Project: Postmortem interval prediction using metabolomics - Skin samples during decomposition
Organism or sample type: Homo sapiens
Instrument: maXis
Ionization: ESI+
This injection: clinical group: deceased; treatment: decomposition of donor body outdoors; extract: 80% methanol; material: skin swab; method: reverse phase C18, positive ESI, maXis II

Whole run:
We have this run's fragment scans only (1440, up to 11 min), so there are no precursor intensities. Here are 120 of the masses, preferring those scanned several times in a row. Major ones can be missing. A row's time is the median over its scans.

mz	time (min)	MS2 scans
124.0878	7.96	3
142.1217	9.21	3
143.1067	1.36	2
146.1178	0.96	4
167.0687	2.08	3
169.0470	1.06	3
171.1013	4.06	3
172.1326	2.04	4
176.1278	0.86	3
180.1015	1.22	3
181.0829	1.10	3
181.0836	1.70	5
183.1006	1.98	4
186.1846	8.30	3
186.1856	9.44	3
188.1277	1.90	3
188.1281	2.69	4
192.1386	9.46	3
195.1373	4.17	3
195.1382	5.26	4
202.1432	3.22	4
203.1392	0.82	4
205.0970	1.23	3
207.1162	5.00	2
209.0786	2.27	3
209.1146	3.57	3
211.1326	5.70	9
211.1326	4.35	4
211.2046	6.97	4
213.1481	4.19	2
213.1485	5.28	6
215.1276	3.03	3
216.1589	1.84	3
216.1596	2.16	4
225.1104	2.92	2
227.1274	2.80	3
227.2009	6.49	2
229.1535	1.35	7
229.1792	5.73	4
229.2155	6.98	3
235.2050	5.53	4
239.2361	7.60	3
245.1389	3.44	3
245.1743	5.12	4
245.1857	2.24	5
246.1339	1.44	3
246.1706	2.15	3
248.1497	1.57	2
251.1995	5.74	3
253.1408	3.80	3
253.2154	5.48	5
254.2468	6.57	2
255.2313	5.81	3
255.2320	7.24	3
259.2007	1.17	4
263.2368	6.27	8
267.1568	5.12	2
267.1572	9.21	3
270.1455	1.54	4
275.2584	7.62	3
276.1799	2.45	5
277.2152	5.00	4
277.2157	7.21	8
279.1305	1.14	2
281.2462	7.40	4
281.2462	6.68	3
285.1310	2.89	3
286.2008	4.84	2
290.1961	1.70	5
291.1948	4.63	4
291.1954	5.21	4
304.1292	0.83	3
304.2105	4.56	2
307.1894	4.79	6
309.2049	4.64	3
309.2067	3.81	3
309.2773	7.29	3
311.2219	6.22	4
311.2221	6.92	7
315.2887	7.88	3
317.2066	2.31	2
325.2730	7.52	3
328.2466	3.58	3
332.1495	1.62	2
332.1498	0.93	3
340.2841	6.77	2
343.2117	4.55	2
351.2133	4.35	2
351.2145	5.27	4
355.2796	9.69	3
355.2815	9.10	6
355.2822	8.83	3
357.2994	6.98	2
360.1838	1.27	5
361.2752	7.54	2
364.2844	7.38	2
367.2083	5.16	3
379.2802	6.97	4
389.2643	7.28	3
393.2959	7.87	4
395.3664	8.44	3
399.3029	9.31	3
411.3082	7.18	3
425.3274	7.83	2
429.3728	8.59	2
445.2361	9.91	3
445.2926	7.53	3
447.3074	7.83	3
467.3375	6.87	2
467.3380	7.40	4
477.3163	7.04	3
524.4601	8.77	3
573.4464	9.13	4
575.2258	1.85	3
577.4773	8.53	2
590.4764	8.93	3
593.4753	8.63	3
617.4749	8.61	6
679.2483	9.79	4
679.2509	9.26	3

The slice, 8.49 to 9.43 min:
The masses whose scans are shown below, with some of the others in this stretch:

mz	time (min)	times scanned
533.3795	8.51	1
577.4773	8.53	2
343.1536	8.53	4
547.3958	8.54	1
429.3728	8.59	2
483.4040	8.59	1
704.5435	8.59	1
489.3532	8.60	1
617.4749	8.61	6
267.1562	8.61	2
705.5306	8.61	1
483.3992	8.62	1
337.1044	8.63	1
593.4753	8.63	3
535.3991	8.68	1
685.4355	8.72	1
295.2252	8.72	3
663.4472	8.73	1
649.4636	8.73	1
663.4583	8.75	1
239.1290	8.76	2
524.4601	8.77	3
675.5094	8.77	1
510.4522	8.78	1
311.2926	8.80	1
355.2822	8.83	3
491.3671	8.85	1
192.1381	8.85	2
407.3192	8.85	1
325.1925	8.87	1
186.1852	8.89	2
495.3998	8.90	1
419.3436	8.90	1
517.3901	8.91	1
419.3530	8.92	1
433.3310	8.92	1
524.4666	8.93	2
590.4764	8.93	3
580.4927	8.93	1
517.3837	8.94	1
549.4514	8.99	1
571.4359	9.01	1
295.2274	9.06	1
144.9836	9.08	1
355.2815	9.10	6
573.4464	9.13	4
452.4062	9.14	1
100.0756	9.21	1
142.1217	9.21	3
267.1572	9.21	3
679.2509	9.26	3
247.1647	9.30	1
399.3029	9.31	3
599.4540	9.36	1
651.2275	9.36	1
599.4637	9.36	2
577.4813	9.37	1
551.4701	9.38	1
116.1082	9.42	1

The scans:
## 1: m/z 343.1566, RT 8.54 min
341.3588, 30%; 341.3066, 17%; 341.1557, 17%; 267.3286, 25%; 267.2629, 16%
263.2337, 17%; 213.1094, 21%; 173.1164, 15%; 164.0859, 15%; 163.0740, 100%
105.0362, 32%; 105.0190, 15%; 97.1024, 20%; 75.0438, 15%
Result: Best ion formula, uncertain: C20H23O5+. This scan alone may not settle the call. Some main peaks are unassigned, so the spectrum may be mixed.

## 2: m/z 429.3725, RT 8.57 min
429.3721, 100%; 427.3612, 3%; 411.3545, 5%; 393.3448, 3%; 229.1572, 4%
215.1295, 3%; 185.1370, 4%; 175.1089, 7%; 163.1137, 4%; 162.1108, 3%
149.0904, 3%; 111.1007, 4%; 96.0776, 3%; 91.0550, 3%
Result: Best ion formula, uncertain: C29H49O2+.

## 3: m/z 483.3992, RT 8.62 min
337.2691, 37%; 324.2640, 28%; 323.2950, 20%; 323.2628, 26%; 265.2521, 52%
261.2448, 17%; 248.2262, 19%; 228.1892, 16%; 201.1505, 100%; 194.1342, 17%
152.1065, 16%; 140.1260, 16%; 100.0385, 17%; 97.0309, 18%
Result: Best ion formula, uncertain: C29H55O5+. This scan alone may not settle the call. Some main peaks are unassigned, so the spectrum may be mixed.

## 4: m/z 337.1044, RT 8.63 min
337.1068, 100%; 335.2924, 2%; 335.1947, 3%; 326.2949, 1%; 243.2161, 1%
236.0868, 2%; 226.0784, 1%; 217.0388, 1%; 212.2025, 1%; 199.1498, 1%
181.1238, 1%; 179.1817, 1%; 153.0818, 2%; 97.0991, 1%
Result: Best ion formula, uncertain: C18H18NaO5+. The call may need more than this one scan.

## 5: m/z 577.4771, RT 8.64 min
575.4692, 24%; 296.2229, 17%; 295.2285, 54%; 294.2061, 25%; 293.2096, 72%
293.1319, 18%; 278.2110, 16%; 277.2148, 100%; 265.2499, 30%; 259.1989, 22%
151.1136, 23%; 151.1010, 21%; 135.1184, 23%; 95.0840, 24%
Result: Best ion formula, uncertain: C36H65O5+. This scan alone may not settle the call.
Peaks:
m/z 95.0840 C7H11+
m/z 135.1184 C10H15+
m/z 151.1136 C10H15O+
m/z 265.2499 C18H33O+
m/z 277.2148 C18H29O2+
m/z 293.2096 C18H29O3+
m/z 295.2285 C18H31O3+

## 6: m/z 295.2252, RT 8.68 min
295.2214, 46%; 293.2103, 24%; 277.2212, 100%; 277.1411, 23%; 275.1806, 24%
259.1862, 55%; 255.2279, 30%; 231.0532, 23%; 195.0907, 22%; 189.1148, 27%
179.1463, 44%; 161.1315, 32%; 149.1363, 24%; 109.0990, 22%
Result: Best ion formula, uncertain: C18H31O3+. This scan alone may not settle the call. Some main peaks are unassigned, so the spectrum may be mixed.

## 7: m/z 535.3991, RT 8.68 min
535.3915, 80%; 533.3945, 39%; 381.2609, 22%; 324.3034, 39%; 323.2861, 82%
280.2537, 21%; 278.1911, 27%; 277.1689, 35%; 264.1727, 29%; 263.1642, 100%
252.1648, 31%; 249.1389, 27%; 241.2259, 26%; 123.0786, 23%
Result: Best ion formula, uncertain: C30H56NaO6+. This ion alone may not settle the call. Some main peaks are unassigned, so the spectrum may be mixed.

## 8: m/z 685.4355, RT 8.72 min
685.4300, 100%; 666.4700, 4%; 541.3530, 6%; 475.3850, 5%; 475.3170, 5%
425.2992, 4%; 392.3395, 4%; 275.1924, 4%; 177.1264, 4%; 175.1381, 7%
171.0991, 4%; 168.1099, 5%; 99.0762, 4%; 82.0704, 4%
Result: Ion formula C42H63NaO4P+; adduct and structure open. This ion alone may not settle the call.

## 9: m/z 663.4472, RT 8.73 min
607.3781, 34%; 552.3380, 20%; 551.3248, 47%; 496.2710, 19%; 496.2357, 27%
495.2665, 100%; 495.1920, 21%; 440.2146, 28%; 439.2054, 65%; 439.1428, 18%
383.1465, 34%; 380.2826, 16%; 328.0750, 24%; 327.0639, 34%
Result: Best ion formula, uncertain: C42H64O4P+.
Peaks:
m/z 439.2054 C26H32O4P+
m/z 495.2665 C30H40O4P+ (loss of C12H24)
m/z 551.3248 C34H48O4P+ (loss of C8H16)
Candidates for C42H63O4P [M+H]+, with the chance of each:
Tris(2,4-di-tert-butylphenyl)phosphate, CC(C)(C)c1ccc(OP(=O)(Oc2ccc(C(C)(C)C)cc2C(C)(C)C)Oc2ccc(C(C)(C)C)cc2C(C)(C)C)c(C(C)(C)C)c1 0.13
something else 0.87

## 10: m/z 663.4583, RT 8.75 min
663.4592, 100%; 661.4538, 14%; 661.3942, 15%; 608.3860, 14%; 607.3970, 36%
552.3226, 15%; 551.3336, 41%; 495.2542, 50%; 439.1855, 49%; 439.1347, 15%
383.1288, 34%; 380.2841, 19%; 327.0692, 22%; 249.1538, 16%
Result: Best ion formula, uncertain: C42H64O4P+. This scan alone may not settle the call. Some main peaks are unassigned, so the spectrum may be mixed.

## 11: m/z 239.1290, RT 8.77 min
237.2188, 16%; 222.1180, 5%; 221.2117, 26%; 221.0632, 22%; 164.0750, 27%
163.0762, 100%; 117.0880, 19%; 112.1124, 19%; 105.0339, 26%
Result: Ion formula C13H19O4+; adduct and structure open. This scan alone may not settle the call.

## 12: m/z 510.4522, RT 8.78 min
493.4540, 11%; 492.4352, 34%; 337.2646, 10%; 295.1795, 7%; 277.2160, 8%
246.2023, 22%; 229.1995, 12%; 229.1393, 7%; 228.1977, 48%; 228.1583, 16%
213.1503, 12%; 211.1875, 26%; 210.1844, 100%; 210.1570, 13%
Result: Best ion formula, uncertain: C31H60NO4+. This scan alone may not settle the call.
Peaks:
m/z 210.1844 C13H24NO+
m/z 213.1503 C12H21O3+
m/z 228.1583 C12H22NO3+
m/z 228.1977 C13H26NO2+
m/z 277.2160 C18H29O2+

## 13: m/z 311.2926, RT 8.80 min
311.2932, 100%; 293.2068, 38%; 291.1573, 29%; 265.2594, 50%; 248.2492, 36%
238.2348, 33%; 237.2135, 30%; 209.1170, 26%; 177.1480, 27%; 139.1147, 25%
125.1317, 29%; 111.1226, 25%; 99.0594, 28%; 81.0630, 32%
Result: Best ion formula, uncertain: C20H39O2+. May be an in-source fragment. Some main peaks are unassigned, so the spectrum may be mixed.

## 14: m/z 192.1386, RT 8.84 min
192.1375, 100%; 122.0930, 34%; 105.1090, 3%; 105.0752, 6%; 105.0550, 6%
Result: Ion formula C12H18NO+; adduct and structure open. This scan alone may not settle the call.

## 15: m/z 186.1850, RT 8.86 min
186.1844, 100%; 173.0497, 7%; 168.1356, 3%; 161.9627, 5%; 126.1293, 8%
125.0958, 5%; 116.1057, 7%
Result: Best ion formula, uncertain: C11H24NO+.

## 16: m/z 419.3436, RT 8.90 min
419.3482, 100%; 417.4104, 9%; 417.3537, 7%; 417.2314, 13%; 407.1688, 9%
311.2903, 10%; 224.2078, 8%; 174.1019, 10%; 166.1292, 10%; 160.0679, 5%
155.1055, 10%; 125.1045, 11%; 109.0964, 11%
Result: Best ion formula, uncertain: C25H48NaO3+. This ion alone may not settle the call.

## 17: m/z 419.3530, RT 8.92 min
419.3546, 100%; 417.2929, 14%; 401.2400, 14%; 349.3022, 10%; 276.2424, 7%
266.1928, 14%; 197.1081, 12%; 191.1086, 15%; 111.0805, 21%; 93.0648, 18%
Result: Best ion formula, uncertain: C27H47O3+. This scan alone may not settle the call.

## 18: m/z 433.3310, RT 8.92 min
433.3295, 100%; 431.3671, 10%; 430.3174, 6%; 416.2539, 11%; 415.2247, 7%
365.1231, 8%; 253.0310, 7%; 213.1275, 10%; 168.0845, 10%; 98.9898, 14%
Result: Best ion formula, uncertain: C27H45O4+. This scan alone may not settle the call.

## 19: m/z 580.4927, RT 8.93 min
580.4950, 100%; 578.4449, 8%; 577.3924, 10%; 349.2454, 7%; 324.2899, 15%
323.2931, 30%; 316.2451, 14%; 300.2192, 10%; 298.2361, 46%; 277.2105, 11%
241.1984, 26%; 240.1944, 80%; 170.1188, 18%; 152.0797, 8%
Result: Best ion formula, uncertain: C35H66NO5+.
Peaks:
m/z 170.1188 C9H16NO2+
m/z 240.1944 C14H26NO2+
m/z 298.2361 C17H32NO3+
m/z 300.2192 C16H30NO4+
m/z 316.2451 C17H34NO4+
m/z 323.2931 C21H39O2+
m/z 324.2899 C20H38NO2+
m/z 580.4950 C35H66NO5+ precursor

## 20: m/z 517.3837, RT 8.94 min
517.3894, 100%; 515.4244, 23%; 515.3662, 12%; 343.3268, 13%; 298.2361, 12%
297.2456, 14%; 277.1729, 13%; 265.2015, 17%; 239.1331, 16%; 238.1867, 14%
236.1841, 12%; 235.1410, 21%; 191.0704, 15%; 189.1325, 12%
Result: Best ion formula, uncertain: C30H54NaO5+. This scan alone may not settle the call.

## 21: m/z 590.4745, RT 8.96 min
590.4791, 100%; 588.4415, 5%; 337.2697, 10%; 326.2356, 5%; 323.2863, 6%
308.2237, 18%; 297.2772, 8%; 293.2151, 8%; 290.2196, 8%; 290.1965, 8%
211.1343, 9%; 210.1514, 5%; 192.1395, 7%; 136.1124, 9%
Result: Best ion formula, uncertain: C36H64NO5+.
Peaks:
m/z 136.1124 C9H14N+
m/z 192.1395 C12H18NO+
m/z 211.1343 C12H19O3+
m/z 290.1965 C14H28NO5+
m/z 297.2772 C19H37O2+
m/z 308.2237 C18H30NO3+
m/z 326.2356 C18H32NO4+
m/z 590.4791 C36H64NO5+ precursor

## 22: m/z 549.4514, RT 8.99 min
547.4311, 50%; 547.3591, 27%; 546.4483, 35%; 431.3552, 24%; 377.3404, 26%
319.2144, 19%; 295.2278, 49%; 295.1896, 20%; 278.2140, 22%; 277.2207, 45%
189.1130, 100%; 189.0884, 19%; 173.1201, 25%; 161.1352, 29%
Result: Best ion formula, uncertain: C32H62NaO5+. This ion alone may not settle the call.

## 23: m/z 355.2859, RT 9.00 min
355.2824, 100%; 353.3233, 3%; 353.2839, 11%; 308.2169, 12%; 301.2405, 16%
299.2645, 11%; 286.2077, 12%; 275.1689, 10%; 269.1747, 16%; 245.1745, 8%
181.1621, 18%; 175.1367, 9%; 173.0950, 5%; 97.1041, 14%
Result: Best ion formula, uncertain: C21H39O4+. This scan alone may not settle the call.

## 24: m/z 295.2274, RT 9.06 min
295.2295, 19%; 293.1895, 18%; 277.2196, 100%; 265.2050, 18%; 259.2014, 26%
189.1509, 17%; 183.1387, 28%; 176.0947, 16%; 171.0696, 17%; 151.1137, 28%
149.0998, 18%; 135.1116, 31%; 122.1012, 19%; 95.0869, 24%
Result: Best ion formula, uncertain: C18H31O3+.

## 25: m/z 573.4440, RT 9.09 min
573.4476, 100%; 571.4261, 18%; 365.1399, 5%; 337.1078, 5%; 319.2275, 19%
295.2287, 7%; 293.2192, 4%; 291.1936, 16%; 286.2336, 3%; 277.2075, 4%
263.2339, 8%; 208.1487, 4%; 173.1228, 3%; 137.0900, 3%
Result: Best ion formula, uncertain: C34H62NaO5+. This ion alone may not settle the call.

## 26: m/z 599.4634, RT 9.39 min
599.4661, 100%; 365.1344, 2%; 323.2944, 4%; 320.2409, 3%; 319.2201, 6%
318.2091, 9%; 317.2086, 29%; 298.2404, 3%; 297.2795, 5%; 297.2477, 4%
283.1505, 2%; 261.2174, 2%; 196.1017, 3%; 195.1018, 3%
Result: Ion formula C36H64NaO5+; adduct and structure open. This ion alone may not settle the call.
Peaks:
m/z 195.1018 C11H15O3+
m/z 261.2174 C16H30NaO+
m/z 297.2795 C19H37O2+
m/z 599.4661 C36H64NaO5+ precursor

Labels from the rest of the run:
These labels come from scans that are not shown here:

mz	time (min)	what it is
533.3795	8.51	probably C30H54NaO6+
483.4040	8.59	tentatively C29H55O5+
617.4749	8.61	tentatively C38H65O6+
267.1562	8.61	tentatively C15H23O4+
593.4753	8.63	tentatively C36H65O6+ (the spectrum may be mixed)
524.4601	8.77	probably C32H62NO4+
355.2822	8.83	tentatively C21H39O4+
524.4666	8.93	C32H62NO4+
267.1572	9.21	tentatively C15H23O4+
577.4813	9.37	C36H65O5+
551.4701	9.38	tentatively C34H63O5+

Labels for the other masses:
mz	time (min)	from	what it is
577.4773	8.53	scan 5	tentatively C36H65O5+
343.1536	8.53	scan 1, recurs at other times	tentatively C20H23O5+ (the spectrum may be mixed) (perhaps background, or a peak's tail)
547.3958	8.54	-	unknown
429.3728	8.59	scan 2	tentatively C29H49O2+
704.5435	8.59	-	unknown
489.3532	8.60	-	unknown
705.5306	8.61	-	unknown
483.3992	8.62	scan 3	tentatively C29H55O5+ (the spectrum may be mixed)
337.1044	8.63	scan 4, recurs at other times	tentatively C18H18NaO5+ (perhaps background, or a peak's tail)
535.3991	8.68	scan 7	tentatively C30H56NaO6+ (the spectrum may be mixed)
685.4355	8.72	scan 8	probably C42H63NaO4P+
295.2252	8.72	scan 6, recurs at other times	tentatively C18H31O3+ (the spectrum may be mixed) (perhaps background, or a peak's tail)
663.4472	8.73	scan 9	tentatively C42H64O4P+
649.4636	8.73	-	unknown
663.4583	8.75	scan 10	tentatively C42H64O4P+ (the spectrum may be mixed)
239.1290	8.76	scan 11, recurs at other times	probably C13H19O4+ (perhaps background, or a peak's tail)
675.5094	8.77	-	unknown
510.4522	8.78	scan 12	tentatively C31H60NO4+
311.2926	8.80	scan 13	tentatively C20H39O2+ (the spectrum may be mixed)
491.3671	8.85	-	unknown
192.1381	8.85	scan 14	probably C12H18NO+
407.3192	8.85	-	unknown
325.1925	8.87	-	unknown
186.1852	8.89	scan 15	tentatively C11H24NO+
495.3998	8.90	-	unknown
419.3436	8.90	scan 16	tentatively C25H48NaO3+
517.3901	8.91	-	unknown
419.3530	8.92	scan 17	tentatively C27H47O3+
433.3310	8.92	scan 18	tentatively C27H45O4+
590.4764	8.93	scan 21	tentatively C36H64NO5+
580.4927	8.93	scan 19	tentatively C35H66NO5+
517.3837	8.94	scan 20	tentatively C30H54NaO5+
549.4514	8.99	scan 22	tentatively C32H62NaO5+
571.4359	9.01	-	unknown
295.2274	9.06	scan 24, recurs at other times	tentatively C18H31O3+ (perhaps background, or a peak's tail)
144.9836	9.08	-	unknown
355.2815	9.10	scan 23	tentatively C21H39O4+
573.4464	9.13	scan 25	tentatively C34H62NaO5+
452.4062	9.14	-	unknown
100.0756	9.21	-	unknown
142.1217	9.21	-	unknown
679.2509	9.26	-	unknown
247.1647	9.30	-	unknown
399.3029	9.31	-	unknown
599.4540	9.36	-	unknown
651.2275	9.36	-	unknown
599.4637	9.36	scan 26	probably C36H64NaO5+
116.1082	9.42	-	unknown